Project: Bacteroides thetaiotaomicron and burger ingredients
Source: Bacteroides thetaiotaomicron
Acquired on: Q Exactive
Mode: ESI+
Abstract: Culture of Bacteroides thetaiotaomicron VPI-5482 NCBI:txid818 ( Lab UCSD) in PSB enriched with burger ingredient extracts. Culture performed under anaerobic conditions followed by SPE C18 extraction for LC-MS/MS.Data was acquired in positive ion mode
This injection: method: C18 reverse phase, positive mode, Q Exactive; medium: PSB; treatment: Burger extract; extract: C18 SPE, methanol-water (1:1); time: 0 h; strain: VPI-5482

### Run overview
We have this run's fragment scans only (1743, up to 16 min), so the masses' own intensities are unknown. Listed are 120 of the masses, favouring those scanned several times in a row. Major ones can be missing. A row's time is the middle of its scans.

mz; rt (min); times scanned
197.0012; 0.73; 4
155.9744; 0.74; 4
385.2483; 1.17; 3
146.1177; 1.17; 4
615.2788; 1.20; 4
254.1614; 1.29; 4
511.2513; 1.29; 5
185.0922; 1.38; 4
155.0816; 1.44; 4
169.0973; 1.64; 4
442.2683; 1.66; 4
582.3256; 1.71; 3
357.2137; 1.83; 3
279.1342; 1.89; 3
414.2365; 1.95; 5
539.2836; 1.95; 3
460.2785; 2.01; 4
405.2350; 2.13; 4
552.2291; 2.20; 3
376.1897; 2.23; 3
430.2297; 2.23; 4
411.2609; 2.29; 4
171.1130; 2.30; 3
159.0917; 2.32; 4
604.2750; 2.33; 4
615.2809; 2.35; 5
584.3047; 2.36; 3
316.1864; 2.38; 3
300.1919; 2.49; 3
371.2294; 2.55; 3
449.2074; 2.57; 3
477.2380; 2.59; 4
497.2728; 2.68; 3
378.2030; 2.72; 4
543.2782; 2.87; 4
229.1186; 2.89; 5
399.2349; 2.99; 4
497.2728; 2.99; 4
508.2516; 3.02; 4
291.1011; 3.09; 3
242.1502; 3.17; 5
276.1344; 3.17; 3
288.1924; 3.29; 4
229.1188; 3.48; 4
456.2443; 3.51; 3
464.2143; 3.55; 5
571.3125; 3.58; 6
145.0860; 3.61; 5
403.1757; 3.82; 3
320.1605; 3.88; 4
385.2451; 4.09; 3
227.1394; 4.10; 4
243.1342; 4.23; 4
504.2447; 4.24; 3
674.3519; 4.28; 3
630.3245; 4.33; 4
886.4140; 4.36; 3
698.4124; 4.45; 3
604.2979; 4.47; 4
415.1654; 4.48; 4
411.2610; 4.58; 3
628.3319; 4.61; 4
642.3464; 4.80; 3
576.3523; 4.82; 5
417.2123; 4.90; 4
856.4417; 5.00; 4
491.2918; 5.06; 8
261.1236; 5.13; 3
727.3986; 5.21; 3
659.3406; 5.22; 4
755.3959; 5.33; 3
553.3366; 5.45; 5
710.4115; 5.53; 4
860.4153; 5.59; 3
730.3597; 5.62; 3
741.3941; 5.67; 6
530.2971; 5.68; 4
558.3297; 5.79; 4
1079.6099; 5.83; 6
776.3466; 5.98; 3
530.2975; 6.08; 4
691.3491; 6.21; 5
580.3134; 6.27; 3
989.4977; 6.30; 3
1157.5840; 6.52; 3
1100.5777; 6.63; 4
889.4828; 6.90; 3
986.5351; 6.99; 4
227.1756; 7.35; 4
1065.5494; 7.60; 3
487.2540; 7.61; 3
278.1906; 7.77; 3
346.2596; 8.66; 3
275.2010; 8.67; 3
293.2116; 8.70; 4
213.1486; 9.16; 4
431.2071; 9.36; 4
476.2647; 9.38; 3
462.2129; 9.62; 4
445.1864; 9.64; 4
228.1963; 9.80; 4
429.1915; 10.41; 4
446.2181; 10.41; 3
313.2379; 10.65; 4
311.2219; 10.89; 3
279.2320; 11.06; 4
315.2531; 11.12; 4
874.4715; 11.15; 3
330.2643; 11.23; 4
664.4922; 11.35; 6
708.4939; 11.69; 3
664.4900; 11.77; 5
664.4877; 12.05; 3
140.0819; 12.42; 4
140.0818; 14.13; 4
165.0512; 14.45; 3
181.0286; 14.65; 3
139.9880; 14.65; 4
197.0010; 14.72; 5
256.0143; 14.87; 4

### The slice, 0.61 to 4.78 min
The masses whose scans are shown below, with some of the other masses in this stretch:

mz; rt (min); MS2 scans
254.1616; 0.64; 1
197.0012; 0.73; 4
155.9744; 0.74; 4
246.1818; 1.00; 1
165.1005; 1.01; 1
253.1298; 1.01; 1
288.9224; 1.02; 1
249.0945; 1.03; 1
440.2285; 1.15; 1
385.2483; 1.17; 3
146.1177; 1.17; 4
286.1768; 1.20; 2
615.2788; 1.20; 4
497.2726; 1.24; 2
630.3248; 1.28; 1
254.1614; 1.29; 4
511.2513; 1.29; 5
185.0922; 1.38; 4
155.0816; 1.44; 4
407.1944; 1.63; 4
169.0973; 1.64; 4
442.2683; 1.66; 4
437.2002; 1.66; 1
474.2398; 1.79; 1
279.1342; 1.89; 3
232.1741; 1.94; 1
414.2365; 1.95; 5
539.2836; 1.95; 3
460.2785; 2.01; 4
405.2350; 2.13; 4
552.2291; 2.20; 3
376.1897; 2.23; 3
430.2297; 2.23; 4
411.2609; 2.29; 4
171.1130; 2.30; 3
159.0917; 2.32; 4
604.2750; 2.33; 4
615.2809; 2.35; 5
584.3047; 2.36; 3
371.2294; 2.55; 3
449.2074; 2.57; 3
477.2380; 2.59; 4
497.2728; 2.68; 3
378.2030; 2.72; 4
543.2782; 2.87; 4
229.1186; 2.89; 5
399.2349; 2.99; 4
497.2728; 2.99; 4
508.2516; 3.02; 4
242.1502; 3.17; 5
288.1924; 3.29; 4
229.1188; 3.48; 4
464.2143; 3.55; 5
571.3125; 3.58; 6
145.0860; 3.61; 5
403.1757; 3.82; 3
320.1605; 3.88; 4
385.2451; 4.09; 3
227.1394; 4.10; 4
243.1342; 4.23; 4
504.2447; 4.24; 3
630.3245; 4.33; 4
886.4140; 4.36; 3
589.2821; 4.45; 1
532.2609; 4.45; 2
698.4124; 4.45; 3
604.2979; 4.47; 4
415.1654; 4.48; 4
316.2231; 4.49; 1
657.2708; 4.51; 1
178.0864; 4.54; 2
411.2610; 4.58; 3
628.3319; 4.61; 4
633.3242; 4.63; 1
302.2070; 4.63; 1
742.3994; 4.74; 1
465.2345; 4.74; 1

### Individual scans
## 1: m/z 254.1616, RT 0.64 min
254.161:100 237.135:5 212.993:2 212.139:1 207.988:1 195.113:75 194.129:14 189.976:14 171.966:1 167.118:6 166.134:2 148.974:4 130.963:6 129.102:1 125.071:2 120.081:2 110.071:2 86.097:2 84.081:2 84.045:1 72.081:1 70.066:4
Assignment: [M+H]+ of C11H19N5O2; a weak lead is Verpacamide A, NC(N)=NCCCC1NC(=O)C2CCCN2C1=O or something close to it. Likely class: Carboxylic acids and derivatives.
Peak assignments:
m/z 70.066 C4H8N+
m/z 167.118 C9H15N2O+
m/z 194.129 C10H16N3O+
m/z 195.113 C10H15N2O2+
m/z 237.135 C11H17N4O2+
m/z 254.161 precursor

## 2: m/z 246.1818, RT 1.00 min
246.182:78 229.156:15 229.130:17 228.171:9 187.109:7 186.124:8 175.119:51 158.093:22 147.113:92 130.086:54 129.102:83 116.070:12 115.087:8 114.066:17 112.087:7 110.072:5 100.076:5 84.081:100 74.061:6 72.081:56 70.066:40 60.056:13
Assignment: [M+H]+ of C11H23N3O3; a weak lead is Valyllysine, CC(C)C(N)C(=O)NC(CCCCN)C(=O)O or something close to it. Likely class: Carboxylic acids and derivatives.
Peak assignments:
m/z 70.066 C4H8N+
m/z 72.081 C4H10N+
m/z 74.061 C3H8NO+
m/z 84.081 C5H10N+
m/z 100.076 C5H10NO+
m/z 110.072 C5H8N3+
m/z 112.087 C5H10N3+
m/z 114.066 C4H8N3O+
m/z 115.087 C5H11N2O+
m/z 116.070 C5H10NO2+
m/z 129.102 C6H13N2O+
m/z 130.086 C6H12NO2+
m/z 147.113 C6H15N2O2+
m/z 158.093 C6H12N3O2+
m/z 186.124 C8H16N3O2+
m/z 187.109 C8H15N2O3+
m/z 228.171 C11H22N3O2+
m/z 229.156 C11H21N2O3+
m/z 246.182 precursor

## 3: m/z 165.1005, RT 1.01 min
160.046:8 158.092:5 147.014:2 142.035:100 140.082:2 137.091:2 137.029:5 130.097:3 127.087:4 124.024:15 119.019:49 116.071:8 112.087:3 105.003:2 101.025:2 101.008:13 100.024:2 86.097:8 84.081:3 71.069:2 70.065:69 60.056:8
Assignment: By mass alone: 86.097 C5H12N+, 70.065 C4H8N+. Often a marker: 70.065 (proline immonium); isomers are possible. No formula scored well. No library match.

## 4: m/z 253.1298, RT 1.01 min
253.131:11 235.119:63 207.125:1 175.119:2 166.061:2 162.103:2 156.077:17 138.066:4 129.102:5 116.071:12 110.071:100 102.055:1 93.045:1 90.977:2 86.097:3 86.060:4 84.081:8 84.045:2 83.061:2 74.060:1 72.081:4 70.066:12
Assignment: [M+H]+ of C11H16N4O3; a weak lead is Histidylproline, NC(Cc1c[nH]cn1)C(=O)N1CCCC1C(=O)O or something close to it. Likely class: Carboxylic acids and derivatives.
Peak assignments:
m/z 70.066 C4H8N+
m/z 72.081 C4H10N+
m/z 84.081 C5H10N+
m/z 110.071 C5H8N3+
m/z 116.071 C5H10NO2+
m/z 129.102 C6H13N2O+
m/z 138.066 C6H8N3O+
m/z 156.077 C6H10N3O2+
m/z 235.119 C11H15N4O2+
m/z 253.131 precursor

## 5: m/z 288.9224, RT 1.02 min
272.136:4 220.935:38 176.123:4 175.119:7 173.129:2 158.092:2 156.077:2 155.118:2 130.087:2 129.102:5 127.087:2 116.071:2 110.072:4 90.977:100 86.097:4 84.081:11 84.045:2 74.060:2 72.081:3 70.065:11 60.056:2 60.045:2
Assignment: By mass alone: 84.081 C5H10N+, 70.065 C4H8N+. No formula scored well. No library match.

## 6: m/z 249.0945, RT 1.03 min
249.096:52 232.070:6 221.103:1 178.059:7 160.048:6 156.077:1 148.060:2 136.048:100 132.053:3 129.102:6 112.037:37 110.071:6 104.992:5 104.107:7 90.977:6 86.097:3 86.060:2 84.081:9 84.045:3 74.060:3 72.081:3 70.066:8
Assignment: By mass alone: 129.102 C6H13N2O+, 110.071 C5H8N3+, 84.081 C5H10N+, 70.066 C4H8N+. No formula scored well. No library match.

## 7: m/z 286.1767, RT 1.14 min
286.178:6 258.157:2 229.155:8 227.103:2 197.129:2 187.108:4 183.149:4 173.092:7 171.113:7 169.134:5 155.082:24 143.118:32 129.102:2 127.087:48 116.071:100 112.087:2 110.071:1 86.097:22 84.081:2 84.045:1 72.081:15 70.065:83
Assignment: [M+H]+ of C13H23N3O4; a weak lead is Ala-Val-Pro, CC(N)C(=O)NC(C(=O)N1CCCC1C(=O)O)C(C)C or something close to it. Likely class: Carboxylic acids and derivatives.
Peak assignments:
m/z 70.065 C4H8N+
m/z 72.081 C4H10N+
m/z 86.097 C5H12N+
m/z 116.071 C5H10NO2+
m/z 127.087 C6H11N2O+
m/z 143.118 C7H15N2O+
m/z 155.082 C7H11N2O2+
m/z 169.134 C9H17N2O+
m/z 171.113 C8H15N2O2+
m/z 173.092 C7H13N2O3+
m/z 229.155 C11H21N2O3+
m/z 286.178 precursor
Structure candidates for C13H23N3O4 [M+H]+, most likely first:
Ala-Val-Pro, CC(N)C(=O)NC(C(=O)N1CCCC1C(=O)O)C(C)C, p=31%
Val-Ala-Pro, CC(NC(=O)C(N)C(C)C)C(=O)N1CCCC1C(=O)O, p=4%
CC(C)CC(N)C(=O)NCC(=O)N1CCCC1C(=O)O, p=4%
not listed, p=61%

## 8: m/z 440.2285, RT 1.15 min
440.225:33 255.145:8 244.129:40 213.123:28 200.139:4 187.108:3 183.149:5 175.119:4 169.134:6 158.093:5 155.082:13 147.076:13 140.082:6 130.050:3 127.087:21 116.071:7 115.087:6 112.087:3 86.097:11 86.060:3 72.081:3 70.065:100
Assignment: By mass alone: 169.134 C9H17N2O+, 158.093 C6H12N3O2+, 155.082 C7H11N2O2+, 147.076 C5H11N2O3+, 140.082 C6H10N3O+, 127.087 C6H11N2O+, 116.071 C5H10NO2+, 115.087 C5H11N2O+, 86.097 C5H12N+, 70.065 C4H8N+. Often a marker: 70.065 (proline immonium); isomers are possible. No formula scored well. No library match.

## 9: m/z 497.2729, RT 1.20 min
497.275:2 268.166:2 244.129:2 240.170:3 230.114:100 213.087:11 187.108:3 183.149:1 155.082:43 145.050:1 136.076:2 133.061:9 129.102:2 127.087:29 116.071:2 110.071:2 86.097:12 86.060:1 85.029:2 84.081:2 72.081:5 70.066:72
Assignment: [M+H]+ of C22H36N6O7; a weak lead is CCC(C)C(NC(=O)C1CCCN1C(=O)CN)C(=O)N1CCCC1C(=O)NC(CC(N)=O)C(=O)O or something close to it. Likely class: Polypeptides.
Peak assignments:
m/z 70.066 C4H8N+
m/z 72.081 C4H10N+
m/z 86.097 C5H12N+
m/z 127.087 C6H11N2O+
m/z 133.061 C4H9N2O3+
m/z 155.082 C7H11N2O2+
m/z 213.087 C9H13N2O4+
m/z 230.114 C9H16N3O4+
m/z 497.275 precursor
Structure candidates for C22H36N6O7 [M+H]+, most likely first:
CCC(C)C(NC(=O)C1CCCN1C(=O)CN)C(=O)N1CCCC1C(=O)NC(CC(N)=O)C(=O)O, p=20%
CC(C)CC(NC(=O)C1CCCN1C(=O)CN)C(=O)N1CCCC1C(=O)NC(CC(N)=O)C(=O)O (in silico), p=6%
not listed, p=74%

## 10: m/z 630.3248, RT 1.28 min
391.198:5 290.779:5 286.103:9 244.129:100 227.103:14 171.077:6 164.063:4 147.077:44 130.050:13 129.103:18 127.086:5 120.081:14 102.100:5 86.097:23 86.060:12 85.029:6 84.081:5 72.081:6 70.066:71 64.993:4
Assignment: Likely formula C30H43N7O8 ([M+H]+, ion C30H44N7O8+). Likely class: Polypeptides. This scan alone may not settle the call.
Peak assignments:
m/z 70.066 C4H8N+
m/z 72.081 C4H10N+
m/z 84.081 C5H10N+
m/z 85.029 C4H5O2+
m/z 86.060 C4H8NO+
m/z 86.097 C5H12N+
m/z 120.081 C8H10N+
m/z 127.086 C6H11N2O+
m/z 129.103 C6H13N2O+
m/z 130.050 C5H8NO3+
m/z 147.077 C5H11N2O3+
m/z 171.077 C7H11N2O3+
m/z 227.103 C10H15N2O4+
m/z 244.129 C10H18N3O4+
m/z 286.103 C11H16N3O6+
m/z 391.198 C19H27N4O5+
Structure candidates for C30H43N7O8 [M+H]+, most likely first:
NCCCCC(NC(=O)C1CCC(=O)N1)C(=O)NC(Cc1ccccc1)C(=O)N1CCCC1C(=O)NC(CCC(N)=O)C(=O)O (in silico), p=18%
not listed, p=82%

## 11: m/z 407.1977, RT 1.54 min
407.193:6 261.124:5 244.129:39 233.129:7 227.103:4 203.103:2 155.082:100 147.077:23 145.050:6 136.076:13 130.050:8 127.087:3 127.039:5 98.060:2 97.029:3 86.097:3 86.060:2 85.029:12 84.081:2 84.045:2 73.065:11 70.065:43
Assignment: By mass alone: 155.082 C7H11N2O2+, 147.077 C5H11N2O3+, 145.050 C6H9O4+, 136.076 C8H10NO+, 130.050 C5H8NO3+, 85.029 C4H5O2+, 73.065 C4H9O+, 70.065 C4H8N+. Often a marker: 70.065 (proline immonium); isomers are possible. No formula scored well. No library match.

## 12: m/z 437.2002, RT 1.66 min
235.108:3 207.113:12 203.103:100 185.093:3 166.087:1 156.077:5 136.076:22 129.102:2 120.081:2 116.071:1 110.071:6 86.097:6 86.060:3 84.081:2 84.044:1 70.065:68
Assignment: By mass alone: 136.076 C8H10NO+, 110.071 C5H8N3+, 86.097 C5H12N+, 70.065 C4H8N+. Often a marker: 136.076 (tyrosine immonium), 70.065 (proline immonium); isomers are possible. No formula scored well. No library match.

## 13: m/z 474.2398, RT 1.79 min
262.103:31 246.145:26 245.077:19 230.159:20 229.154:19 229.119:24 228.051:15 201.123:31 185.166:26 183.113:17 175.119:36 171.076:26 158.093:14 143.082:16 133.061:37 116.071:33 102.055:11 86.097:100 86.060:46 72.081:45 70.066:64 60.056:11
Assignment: By mass alone: 171.076 C7H11N2O3+, 158.093 C6H12N3O2+, 143.082 C6H11N2O2+, 116.071 C5H10NO2+, 102.055 C4H8NO2+, 86.097 C5H12N+, 86.060 C4H8NO+, 72.081 C4H10N+, 70.066 C4H8N+. Often a marker: 86.097 (leucine or isoleucine immonium), 70.066 (proline immonium); isomers are possible. No formula scored well. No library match.

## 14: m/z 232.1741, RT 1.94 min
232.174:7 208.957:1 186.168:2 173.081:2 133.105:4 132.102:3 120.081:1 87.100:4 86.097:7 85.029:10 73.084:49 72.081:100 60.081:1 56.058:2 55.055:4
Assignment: By mass alone: 86.097 C5H12N+, 72.081 C4H10N+. No formula scored well. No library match.

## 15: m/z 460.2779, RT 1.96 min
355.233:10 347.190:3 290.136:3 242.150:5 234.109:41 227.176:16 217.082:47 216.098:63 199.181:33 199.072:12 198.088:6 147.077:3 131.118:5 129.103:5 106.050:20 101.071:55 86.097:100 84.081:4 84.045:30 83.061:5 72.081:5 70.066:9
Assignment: By mass alone: 106.050 C3H8NO3+, 101.071 C4H9N2O+, 86.097 C5H12N+, 84.045 C4H6NO+, 72.081 C4H10N+, 70.066 C4H8N+. Often a marker: 86.097 (leucine or isoleucine immonium), 84.045 (glutamate or glutamine fragment); isomers are possible. No formula scored well. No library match.

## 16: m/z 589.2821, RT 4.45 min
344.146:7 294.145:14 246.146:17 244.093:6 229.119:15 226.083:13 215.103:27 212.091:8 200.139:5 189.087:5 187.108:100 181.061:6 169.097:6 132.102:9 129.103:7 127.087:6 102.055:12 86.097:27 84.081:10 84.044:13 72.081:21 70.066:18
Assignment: Likely formula C24H40N6O11 ([M+H]+, ion C24H41N6O11+).
Peak assignments:
m/z 70.066 C4H8N+
m/z 72.081 C4H10N+
m/z 84.044 C4H6NO+
m/z 84.081 C5H10N+
m/z 86.097 C5H12N+
m/z 102.055 C4H8NO2+
m/z 127.087 C6H11N2O+
m/z 129.103 C6H13N2O+
m/z 132.102 C6H14NO2+
m/z 169.097 C8H13N2O2+
m/z 181.061 C8H9N2O3+
m/z 187.108 C8H15N2O3+
m/z 189.087 C7H13N2O4+
m/z 200.139 C9H18N3O2+
m/z 215.103 C9H15N2O4+
m/z 226.083 C9H12N3O4+
m/z 229.119 C10H17N2O4+
m/z 244.093 C9H14N3O5+
m/z 246.146 C10H20N3O4+
m/z 294.145 C14H20N3O4+
m/z 344.146 C14H22N3O7+

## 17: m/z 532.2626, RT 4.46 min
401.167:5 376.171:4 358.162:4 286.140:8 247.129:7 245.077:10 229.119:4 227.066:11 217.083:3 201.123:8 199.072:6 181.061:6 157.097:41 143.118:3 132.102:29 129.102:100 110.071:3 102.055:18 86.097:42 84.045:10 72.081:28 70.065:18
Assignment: Likely formula C22H37N5O10 ([M+H]+, ion C22H38N5O10+). Likely class: Carboxylic acids and derivatives.
Peak assignments:
m/z 70.065 C4H8N+
m/z 72.081 C4H10N+
m/z 84.045 C4H6NO+
m/z 86.097 C5H12N+
m/z 102.055 C4H8NO2+
m/z 129.102 C6H13N2O+
m/z 132.102 C6H14NO2+
m/z 157.097 C7H13N2O2+
m/z 181.061 C8H9N2O3+
m/z 199.072 C8H11N2O4+
m/z 201.123 C9H17N2O3+
m/z 227.066 C9H11N2O5+
m/z 245.077 C9H13N2O6+
m/z 247.129 C10H19N2O5+
m/z 286.140 C12H20N3O5+
m/z 401.167 C16H25N4O8+
Structure candidates for C22H37N5O10 [M+H]+, most likely first:
CC(C)CC(NC(=O)C(CC(=O)O)NC(=O)C(CCC(=O)O)NC(=O)C(NC(=O)CN)C(C)C)C(=O)O (in silico), p=17%
not listed, p=83%

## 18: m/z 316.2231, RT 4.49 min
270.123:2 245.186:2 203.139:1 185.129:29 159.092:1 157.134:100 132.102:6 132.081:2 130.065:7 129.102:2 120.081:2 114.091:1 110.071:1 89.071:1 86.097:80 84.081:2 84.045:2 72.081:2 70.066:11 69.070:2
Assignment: Likely formula C15H29N3O4 ([M+H]+, ion C15H30N3O4+).
Peak assignments:
m/z 70.066 C4H8N+
m/z 86.097 C5H12N+
m/z 130.065 C9H8N+
m/z 132.102 C6H14NO2+
m/z 157.134 C8H17N2O+
m/z 185.129 C9H17N2O2+
Structure candidates for C15H29N3O4 [M+H]+, most likely first:
Ala-Ile-Ile, CCC(C)C(NC(=O)C(NC(=O)C(C)N)C(C)CC)C(=O)O, p=8%
Ala-Ile-Leu, CCC(C)C(NC(=O)C(C)N)C(=O)NC(CC(C)C)C(=O)O, p=6%
Ala-Leu-Ile, CCC(C)C(NC(=O)C(CC(C)C)NC(=O)C(C)N)C(=O)O, p=5%
Ala-Leu-Leu, CC(C)CC(NC(=O)C(CC(C)C)NC(=O)C(C)N)C(=O)O, p=3%
not listed, p=78%

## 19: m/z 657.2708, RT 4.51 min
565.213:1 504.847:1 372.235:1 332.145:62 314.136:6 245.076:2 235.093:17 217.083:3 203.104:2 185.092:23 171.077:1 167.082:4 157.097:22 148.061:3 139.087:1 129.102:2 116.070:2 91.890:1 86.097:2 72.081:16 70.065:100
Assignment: Composition C25H42N6NaO13+; not identified further. Another ion of the same compound would help confirm this.
Peak assignments:
m/z 70.065 C4H8N+
m/z 72.081 C4H10N+
m/z 157.097 C7H13N2O2+
m/z 167.082 C8H11N2O2+
m/z 185.092 C8H13N2O3+
m/z 235.093 C8H15N2O6+
m/z 332.145 C13H22N3O7+

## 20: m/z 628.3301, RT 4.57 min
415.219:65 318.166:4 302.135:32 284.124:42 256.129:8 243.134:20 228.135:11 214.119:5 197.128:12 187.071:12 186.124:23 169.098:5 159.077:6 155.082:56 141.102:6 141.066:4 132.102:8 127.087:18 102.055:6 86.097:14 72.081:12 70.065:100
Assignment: Likely formula C27H45N7O10 ([M+H]+, ion C27H46N7O10+). Likely class: Carboxylic acids and derivatives.
Peak assignments:
m/z 70.065 C4H8N+
m/z 72.081 C4H10N+
m/z 86.097 C5H12N+
m/z 102.055 C4H8NO2+
m/z 127.087 C6H11N2O+
m/z 132.102 C6H14NO2+
m/z 141.102 C7H13N2O+
m/z 155.082 C7H11N2O2+
m/z 159.077 C6H11N2O3+
m/z 169.098 C8H13N2O2+
m/z 186.124 C8H16N3O2+
m/z 187.071 C7H11N2O4+
m/z 197.128 C10H17N2O2+
m/z 214.119 C9H16N3O3+
m/z 228.135 C10H18N3O3+
m/z 243.134 C11H19N2O4+
m/z 256.129 C11H18N3O4+
m/z 284.124 C12H18N3O5+
m/z 302.135 C12H20N3O6+
m/z 415.219 C18H31N4O7+

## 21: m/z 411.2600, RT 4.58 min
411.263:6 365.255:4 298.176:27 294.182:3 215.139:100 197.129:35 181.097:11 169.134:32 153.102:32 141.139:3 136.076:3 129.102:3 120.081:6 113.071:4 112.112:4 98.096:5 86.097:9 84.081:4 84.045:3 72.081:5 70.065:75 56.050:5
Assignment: Likely formula C20H34N4O5 ([M+H]+, ion C20H35N4O5+). Likely class: Polypeptides.
Peak assignments:
m/z 56.050 C3H6N+
m/z 70.065 C4H8N+
m/z 72.081 C4H10N+
m/z 84.081 C5H10N+
m/z 86.097 C5H12N+
m/z 98.096 C6H12N+
m/z 112.112 C7H14N+
m/z 120.081 C8H10N+
m/z 153.102 C8H13N2O+
m/z 169.134 C9H17N2O+
m/z 181.097 C9H13N2O2+
m/z 197.129 C10H17N2O2+
m/z 215.139 C10H19N2O3+
m/z 298.176 C14H24N3O4+
m/z 365.255 C19H33N4O3+
m/z 411.263 precursor

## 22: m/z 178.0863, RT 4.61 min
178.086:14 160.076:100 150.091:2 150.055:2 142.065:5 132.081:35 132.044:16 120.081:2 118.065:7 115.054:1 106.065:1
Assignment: Likely formula C10H11NO2 ([M+H]+, ion C10H12NO2+).
Peak assignments:
m/z 118.065 C8H8N+
m/z 132.044 C8H6NO+
m/z 132.081 C9H10N+
m/z 142.065 C10H8N+
m/z 160.076 C10H10NO+
m/z 178.086 precursor
Structure candidates for C10H11NO2 [M+H]+, most likely first:
3-(2-hydroxyethyl)-1,3-dihydroindol-2-one, O=C1Nc2ccccc2C1CCO, p=9%
3-hydroxy-1,3,4,5-tetrahydro-1-benzazepin-2-one, O=C1Nc2ccccc2CCC1O, p=8%
3a-Hydroxyfuroindoline, OC12CCOC1Nc1ccccc12, p=4%
CC1c2ccccc2NC(=O)C1O (in silico), p=3%
not listed, p=76%

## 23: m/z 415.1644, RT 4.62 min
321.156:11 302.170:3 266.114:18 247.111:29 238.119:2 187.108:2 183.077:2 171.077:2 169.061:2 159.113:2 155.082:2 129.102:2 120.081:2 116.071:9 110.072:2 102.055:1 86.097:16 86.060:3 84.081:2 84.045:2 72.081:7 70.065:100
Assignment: Likely formula C17H26N4O6S ([M+H]+, ion C17H27N4O6S+). Likely class: Polypeptides.
Peak assignments:
m/z 70.065 C4H8N+
m/z 72.081 C4H10N+
m/z 86.097 C5H12N+
m/z 116.071 C5H10NO2+
m/z 247.111 C10H19N2O3S+
m/z 266.114 C12H16N3O4+
m/z 321.156 C15H21N4O4+
Structure candidates for C17H26N4O6S [M+H]+, most likely first:
CSCCC(NC(=O)C1CCCN1C(=O)CNC(=O)C1CCC(=O)N1)C(=O)O (in silico), p=21%
not listed, p=79%

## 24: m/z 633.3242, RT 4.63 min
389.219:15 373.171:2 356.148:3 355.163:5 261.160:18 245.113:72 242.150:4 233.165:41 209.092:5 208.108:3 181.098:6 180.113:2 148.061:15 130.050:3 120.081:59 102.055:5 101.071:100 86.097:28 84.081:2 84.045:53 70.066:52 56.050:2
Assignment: Likely formula C30H44N6O9 ([M+H]+, ion C30H45N6O9+). Likely class: Polypeptides.
Peak assignments:
m/z 70.066 C4H8N+
m/z 84.045 C4H6NO+
m/z 86.097 C5H12N+
m/z 101.071 C4H9N2O+
m/z 102.055 C4H8NO2+
m/z 120.081 C8H10N+
m/z 148.061 C5H10NO4+
m/z 181.098 C9H13N2O2+
m/z 209.092 C10H13N2O3+
m/z 233.165 C14H21N2O+
m/z 245.113 C10H17N2O5+
m/z 261.160 C15H21N2O2+
m/z 355.163 C15H23N4O6+
Structure candidates for C30H44N6O9 [M+H]+, most likely first:
CC(C)CC(NC(=O)C(N)Cc1ccccc1)C(=O)NC(CCC(N)=O)C(=O)N1CCCC1C(=O)NC(CCC(=O)O)C(=O)O (in silico), p=19%
not listed, p=81%

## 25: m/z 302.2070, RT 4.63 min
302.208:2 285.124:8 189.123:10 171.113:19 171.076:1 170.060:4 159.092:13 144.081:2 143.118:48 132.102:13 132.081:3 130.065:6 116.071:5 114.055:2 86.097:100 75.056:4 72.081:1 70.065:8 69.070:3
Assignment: Likely formula C14H27N3O4 ([M+H]+, ion C14H28N3O4+).
Peak assignments:
m/z 70.065 C4H8N+
m/z 75.056 C2H7N2O+
m/z 86.097 C5H12N+
m/z 116.071 C5H10NO2+
m/z 130.065 C9H8N+
m/z 132.102 C6H14NO2+
m/z 143.118 C7H15N2O+
m/z 159.092 C10H11N2+
m/z 171.113 C8H15N2O2+
m/z 189.123 C8H17N2O3+
m/z 302.208 precursor
Structure candidates for C14H27N3O4 [M+H]+, most likely first:
CC(C)CC(N)C(=O)NCC(=O)NC(CC(C)C)C(=O)O, p=13%
Leu-Gly-Ile, CCC(C)C(NC(=O)CNC(=O)C(N)CC(C)C)C(=O)O, p=8%
Ile-Gly-Leu, CCC(C)C(N)C(=O)NCC(=O)NC(CC(C)C)C(=O)O, p=7%
Ile-Gly-Ile, CCC(C)C(N)C(=O)NCC(=O)NC(C(=O)O)C(C)CC, p=5%
not listed, p=67%

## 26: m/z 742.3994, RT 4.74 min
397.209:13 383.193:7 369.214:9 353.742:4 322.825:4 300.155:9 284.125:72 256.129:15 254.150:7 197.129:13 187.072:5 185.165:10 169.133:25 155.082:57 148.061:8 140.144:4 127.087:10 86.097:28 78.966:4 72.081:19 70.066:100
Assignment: Likely formula C33H55N7O12 ([M+H]+, ion C33H56N7O12+).
Peak assignments:
m/z 70.066 C4H8N+
m/z 72.081 C4H10N+
m/z 86.097 C5H12N+
m/z 127.087 C6H11N2O+
m/z 140.144 C9H18N+
m/z 148.061 C5H10NO4+
m/z 155.082 C7H11N2O2+
m/z 169.133 C9H17N2O+
m/z 185.165 C10H21N2O+
m/z 187.072 C7H11N2O4+
m/z 197.129 C10H17N2O2+
m/z 254.150 C12H20N3O3+
m/z 256.129 C11H18N3O4+
m/z 284.125 C12H18N3O5+
m/z 300.155 C13H22N3O5+
m/z 369.214 C17H29N4O5+
Structure candidates for C33H55N7O12 [M+H]+, most likely first:
CCC(C)C(NC(=O)C(CCC(=O)O)NC(=O)CNC(=O)C1CCCN1C(=O)C(N)C(C)C)C(=O)NC(C(=O)NC(CCC(=O)O)C(=O)O)C(C)C, p=43%
CC(C)CC(NC(=O)C(CCC(=O)O)NC(=O)CNC(=O)C1CCCN1C(=O)C(N)C(C)C)C(=O)NC(C(=O)NC(CCC(=O)O)C(=O)O)C(C)C (in silico), p=3%
not listed, p=54%

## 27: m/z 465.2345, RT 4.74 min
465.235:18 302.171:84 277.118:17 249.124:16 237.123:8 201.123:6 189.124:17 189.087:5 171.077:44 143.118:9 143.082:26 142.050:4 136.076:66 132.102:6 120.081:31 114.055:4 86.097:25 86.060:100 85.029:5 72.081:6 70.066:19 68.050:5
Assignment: Likely formula C22H32N4O7 ([M+H]+, ion C22H33N4O7+). Likely class: Carboxylic acids and derivatives.
Peak assignments:
m/z 68.050 C4H6N+
m/z 70.066 C4H8N+
m/z 72.081 C4H10N+
m/z 85.029 C4H5O2+
m/z 86.060 C4H8NO+
m/z 86.097 C5H12N+
m/z 114.055 C5H8NO2+
m/z 120.081 C8H10N+
m/z 132.102 C6H14NO2+
m/z 136.076 C8H10NO+
m/z 142.050 C6H8NO3+
m/z 143.082 C6H11N2O2+
m/z 143.118 C7H15N2O+
m/z 171.077 C7H11N2O3+
m/z 189.087 C7H13N2O4+
m/z 189.124 C8H17N2O3+
m/z 201.123 C9H17N2O3+
m/z 237.123 C12H17N2O3+
m/z 249.124 C13H17N2O3+
m/z 277.118 C14H17N2O4+
m/z 302.171 C13H24N3O5+
m/z 465.235 precursor

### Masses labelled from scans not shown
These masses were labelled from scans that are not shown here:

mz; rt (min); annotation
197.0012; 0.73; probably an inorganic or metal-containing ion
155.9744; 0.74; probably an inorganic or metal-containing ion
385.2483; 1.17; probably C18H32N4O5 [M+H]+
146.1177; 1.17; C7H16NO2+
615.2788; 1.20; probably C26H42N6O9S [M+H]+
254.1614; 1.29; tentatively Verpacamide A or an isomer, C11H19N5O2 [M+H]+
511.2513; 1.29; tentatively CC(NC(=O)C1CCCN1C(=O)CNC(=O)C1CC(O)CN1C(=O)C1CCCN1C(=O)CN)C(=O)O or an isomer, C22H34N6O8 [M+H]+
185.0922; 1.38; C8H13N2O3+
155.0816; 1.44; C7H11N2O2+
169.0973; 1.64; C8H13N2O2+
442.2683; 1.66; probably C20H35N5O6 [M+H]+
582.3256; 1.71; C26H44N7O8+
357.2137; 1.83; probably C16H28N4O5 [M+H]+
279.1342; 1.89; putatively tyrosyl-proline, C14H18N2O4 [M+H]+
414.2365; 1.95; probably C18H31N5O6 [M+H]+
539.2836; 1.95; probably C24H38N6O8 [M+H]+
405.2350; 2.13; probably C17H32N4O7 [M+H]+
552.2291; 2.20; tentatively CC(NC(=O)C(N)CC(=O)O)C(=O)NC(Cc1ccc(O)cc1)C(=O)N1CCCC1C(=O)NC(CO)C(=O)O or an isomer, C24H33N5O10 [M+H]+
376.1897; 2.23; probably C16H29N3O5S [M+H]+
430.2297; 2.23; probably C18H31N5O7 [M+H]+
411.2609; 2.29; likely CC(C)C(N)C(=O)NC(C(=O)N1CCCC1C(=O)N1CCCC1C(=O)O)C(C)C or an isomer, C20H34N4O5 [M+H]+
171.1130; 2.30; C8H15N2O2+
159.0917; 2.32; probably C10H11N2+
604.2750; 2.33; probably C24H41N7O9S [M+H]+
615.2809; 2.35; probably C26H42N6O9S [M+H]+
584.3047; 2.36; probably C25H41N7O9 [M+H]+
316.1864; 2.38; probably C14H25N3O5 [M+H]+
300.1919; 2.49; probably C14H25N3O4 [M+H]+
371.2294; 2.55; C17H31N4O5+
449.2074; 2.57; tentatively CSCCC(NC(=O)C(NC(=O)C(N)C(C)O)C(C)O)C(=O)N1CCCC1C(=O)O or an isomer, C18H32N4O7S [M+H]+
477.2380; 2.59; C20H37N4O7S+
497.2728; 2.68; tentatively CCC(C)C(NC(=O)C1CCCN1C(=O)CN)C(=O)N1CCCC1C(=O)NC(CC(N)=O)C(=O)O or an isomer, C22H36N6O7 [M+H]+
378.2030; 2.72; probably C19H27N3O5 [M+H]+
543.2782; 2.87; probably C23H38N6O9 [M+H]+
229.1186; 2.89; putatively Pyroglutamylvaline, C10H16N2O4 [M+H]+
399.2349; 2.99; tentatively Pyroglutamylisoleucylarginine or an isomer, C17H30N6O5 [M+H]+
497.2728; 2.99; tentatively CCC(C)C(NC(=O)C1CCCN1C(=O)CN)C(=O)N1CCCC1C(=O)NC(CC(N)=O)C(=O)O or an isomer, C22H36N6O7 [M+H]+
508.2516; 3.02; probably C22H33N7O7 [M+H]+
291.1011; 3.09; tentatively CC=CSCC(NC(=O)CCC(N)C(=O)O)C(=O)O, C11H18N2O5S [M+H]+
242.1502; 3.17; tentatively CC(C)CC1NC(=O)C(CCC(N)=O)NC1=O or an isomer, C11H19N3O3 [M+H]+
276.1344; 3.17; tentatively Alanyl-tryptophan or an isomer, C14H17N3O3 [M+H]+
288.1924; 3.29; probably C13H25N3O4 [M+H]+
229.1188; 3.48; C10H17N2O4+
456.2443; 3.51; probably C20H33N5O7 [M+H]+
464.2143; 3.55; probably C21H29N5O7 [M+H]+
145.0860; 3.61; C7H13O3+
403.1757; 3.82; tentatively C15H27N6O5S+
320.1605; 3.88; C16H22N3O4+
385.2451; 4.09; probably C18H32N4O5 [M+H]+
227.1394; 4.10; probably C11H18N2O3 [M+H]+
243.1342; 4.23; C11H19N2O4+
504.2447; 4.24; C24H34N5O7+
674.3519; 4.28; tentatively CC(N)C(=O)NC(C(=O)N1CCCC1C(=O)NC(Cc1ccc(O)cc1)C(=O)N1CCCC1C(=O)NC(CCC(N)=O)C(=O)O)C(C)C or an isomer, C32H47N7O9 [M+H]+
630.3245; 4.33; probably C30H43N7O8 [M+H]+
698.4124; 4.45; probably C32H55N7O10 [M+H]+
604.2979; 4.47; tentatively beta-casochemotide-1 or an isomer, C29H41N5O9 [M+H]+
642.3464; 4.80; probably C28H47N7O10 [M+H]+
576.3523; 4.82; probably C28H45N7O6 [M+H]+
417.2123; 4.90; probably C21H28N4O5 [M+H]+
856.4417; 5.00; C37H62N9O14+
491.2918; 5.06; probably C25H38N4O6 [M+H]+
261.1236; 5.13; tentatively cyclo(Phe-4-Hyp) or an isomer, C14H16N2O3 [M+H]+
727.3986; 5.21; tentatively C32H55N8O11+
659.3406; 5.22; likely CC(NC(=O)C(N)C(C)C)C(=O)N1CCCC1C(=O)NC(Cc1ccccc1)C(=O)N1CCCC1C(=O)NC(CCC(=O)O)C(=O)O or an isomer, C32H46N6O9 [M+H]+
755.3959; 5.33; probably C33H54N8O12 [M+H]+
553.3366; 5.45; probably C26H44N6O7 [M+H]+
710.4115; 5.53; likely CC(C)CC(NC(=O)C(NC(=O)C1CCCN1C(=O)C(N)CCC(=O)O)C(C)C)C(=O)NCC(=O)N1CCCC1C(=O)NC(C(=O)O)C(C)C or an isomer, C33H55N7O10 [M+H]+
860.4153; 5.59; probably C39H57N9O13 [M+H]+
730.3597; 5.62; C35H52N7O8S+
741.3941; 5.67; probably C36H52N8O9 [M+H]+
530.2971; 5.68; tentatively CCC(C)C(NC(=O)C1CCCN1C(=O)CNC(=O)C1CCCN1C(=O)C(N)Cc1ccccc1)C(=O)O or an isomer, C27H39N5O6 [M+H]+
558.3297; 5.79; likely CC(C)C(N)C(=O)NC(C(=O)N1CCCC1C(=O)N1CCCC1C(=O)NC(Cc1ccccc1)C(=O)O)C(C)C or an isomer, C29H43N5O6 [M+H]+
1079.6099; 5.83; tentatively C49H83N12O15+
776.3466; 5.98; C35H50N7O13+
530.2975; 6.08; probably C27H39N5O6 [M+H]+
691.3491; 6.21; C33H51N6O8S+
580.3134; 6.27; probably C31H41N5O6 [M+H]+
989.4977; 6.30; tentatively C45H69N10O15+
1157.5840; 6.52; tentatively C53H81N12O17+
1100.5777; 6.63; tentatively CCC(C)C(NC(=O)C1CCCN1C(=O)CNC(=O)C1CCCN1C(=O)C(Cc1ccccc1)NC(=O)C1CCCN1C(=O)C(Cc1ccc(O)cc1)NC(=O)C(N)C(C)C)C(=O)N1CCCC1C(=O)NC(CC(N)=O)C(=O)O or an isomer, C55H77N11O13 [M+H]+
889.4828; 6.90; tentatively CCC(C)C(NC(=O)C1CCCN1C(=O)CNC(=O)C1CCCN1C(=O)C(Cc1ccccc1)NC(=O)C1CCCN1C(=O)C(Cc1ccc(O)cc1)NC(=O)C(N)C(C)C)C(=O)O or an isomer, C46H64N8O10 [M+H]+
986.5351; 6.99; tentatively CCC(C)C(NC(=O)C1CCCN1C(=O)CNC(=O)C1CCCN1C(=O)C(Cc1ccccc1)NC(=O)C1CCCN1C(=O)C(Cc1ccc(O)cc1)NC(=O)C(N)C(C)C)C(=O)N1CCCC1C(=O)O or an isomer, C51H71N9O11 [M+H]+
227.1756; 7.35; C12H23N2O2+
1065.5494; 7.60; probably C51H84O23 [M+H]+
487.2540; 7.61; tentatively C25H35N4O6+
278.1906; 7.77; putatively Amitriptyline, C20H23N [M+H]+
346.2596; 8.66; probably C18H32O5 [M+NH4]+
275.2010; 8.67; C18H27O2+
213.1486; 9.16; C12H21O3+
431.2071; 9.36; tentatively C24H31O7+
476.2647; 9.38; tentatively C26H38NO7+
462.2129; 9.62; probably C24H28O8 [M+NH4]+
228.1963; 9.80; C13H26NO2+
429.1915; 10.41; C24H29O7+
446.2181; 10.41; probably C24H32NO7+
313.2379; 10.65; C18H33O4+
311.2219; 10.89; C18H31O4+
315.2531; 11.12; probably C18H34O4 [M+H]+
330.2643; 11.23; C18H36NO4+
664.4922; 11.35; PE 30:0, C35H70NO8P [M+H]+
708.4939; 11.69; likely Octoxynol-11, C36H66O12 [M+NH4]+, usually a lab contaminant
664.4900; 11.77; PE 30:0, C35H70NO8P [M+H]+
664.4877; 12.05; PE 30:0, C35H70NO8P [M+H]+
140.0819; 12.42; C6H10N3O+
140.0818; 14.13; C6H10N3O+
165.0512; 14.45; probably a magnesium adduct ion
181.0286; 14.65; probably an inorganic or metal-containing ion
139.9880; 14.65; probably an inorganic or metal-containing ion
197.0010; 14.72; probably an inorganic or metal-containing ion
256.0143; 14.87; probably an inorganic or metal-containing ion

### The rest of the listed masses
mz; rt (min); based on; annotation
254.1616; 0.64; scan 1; tentatively Verpacamide A or an isomer, C11H19N5O2 [M+H]+
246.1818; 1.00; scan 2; tentatively Valyllysine or an isomer, C11H23N3O3 [M+H]+
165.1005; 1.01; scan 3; no label
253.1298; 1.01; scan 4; tentatively Histidylproline or an isomer, C11H16N4O3 [M+H]+
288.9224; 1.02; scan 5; no label
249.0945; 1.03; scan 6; no label
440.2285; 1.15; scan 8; no label
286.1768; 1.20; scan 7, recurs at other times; tentatively Ala-Val-Pro or an isomer, C13H23N3O4 [M+H]+ (perhaps background, or a peak's tail)
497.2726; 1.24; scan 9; tentatively CCC(C)C(NC(=O)C1CCCN1C(=O)CN)C(=O)N1CCCC1C(=O)NC(CC(N)=O)C(=O)O or an isomer, C22H36N6O7 [M+H]+
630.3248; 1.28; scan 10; probably C30H43N7O8 [M+H]+
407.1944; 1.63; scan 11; no label
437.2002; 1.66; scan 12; no label
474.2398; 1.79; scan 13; no label
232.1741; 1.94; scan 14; no label
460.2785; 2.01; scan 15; no label
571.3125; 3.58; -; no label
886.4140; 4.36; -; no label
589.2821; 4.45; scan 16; probably C24H40N6O11 [M+H]+
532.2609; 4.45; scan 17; probably C22H37N5O10 [M+H]+
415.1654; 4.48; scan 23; probably C17H26N4O6S [M+H]+
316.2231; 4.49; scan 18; probably C15H29N3O4 [M+H]+
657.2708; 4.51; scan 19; probably C25H42N6NaO13+
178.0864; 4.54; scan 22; probably C10H11NO2 [M+H]+
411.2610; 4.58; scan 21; probably C20H34N4O5 [M+H]+
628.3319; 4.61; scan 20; probably C27H45N7O10 [M+H]+
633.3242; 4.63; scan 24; probably C30H44N6O9 [M+H]+
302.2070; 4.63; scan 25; probably C14H27N3O4 [M+H]+
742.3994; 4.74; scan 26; probably C33H55N7O12 [M+H]+
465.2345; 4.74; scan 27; probably C22H32N4O7 [M+H]+
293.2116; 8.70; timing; probably [M+H-2H2O]+ of the molecule that gives 346.2596 (C18H32O5)
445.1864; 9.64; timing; probably [M+H]+ of the molecule that gives 462.2129 (C24H28O8)
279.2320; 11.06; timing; probably [M+H-2H2O]+ of the molecule that gives 315.2531 (C18H34O4)
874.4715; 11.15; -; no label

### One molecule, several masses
- At 8.66 min, 2 masses probably come from one molecule, C18H32O5: 346.2596 [M+NH4]+ and 293.2116 [M+H-2H2O]+.
- At 9.62 min, 2 masses probably come from one molecule, C24H28O8: 462.2129 [M+NH4]+ and 445.1864 [M+H]+.
- At 11.12 min, 2 masses probably come from one molecule, C18H34O4: 315.2531 [M+H]+ and 279.2320 [M+H-2H2O]+.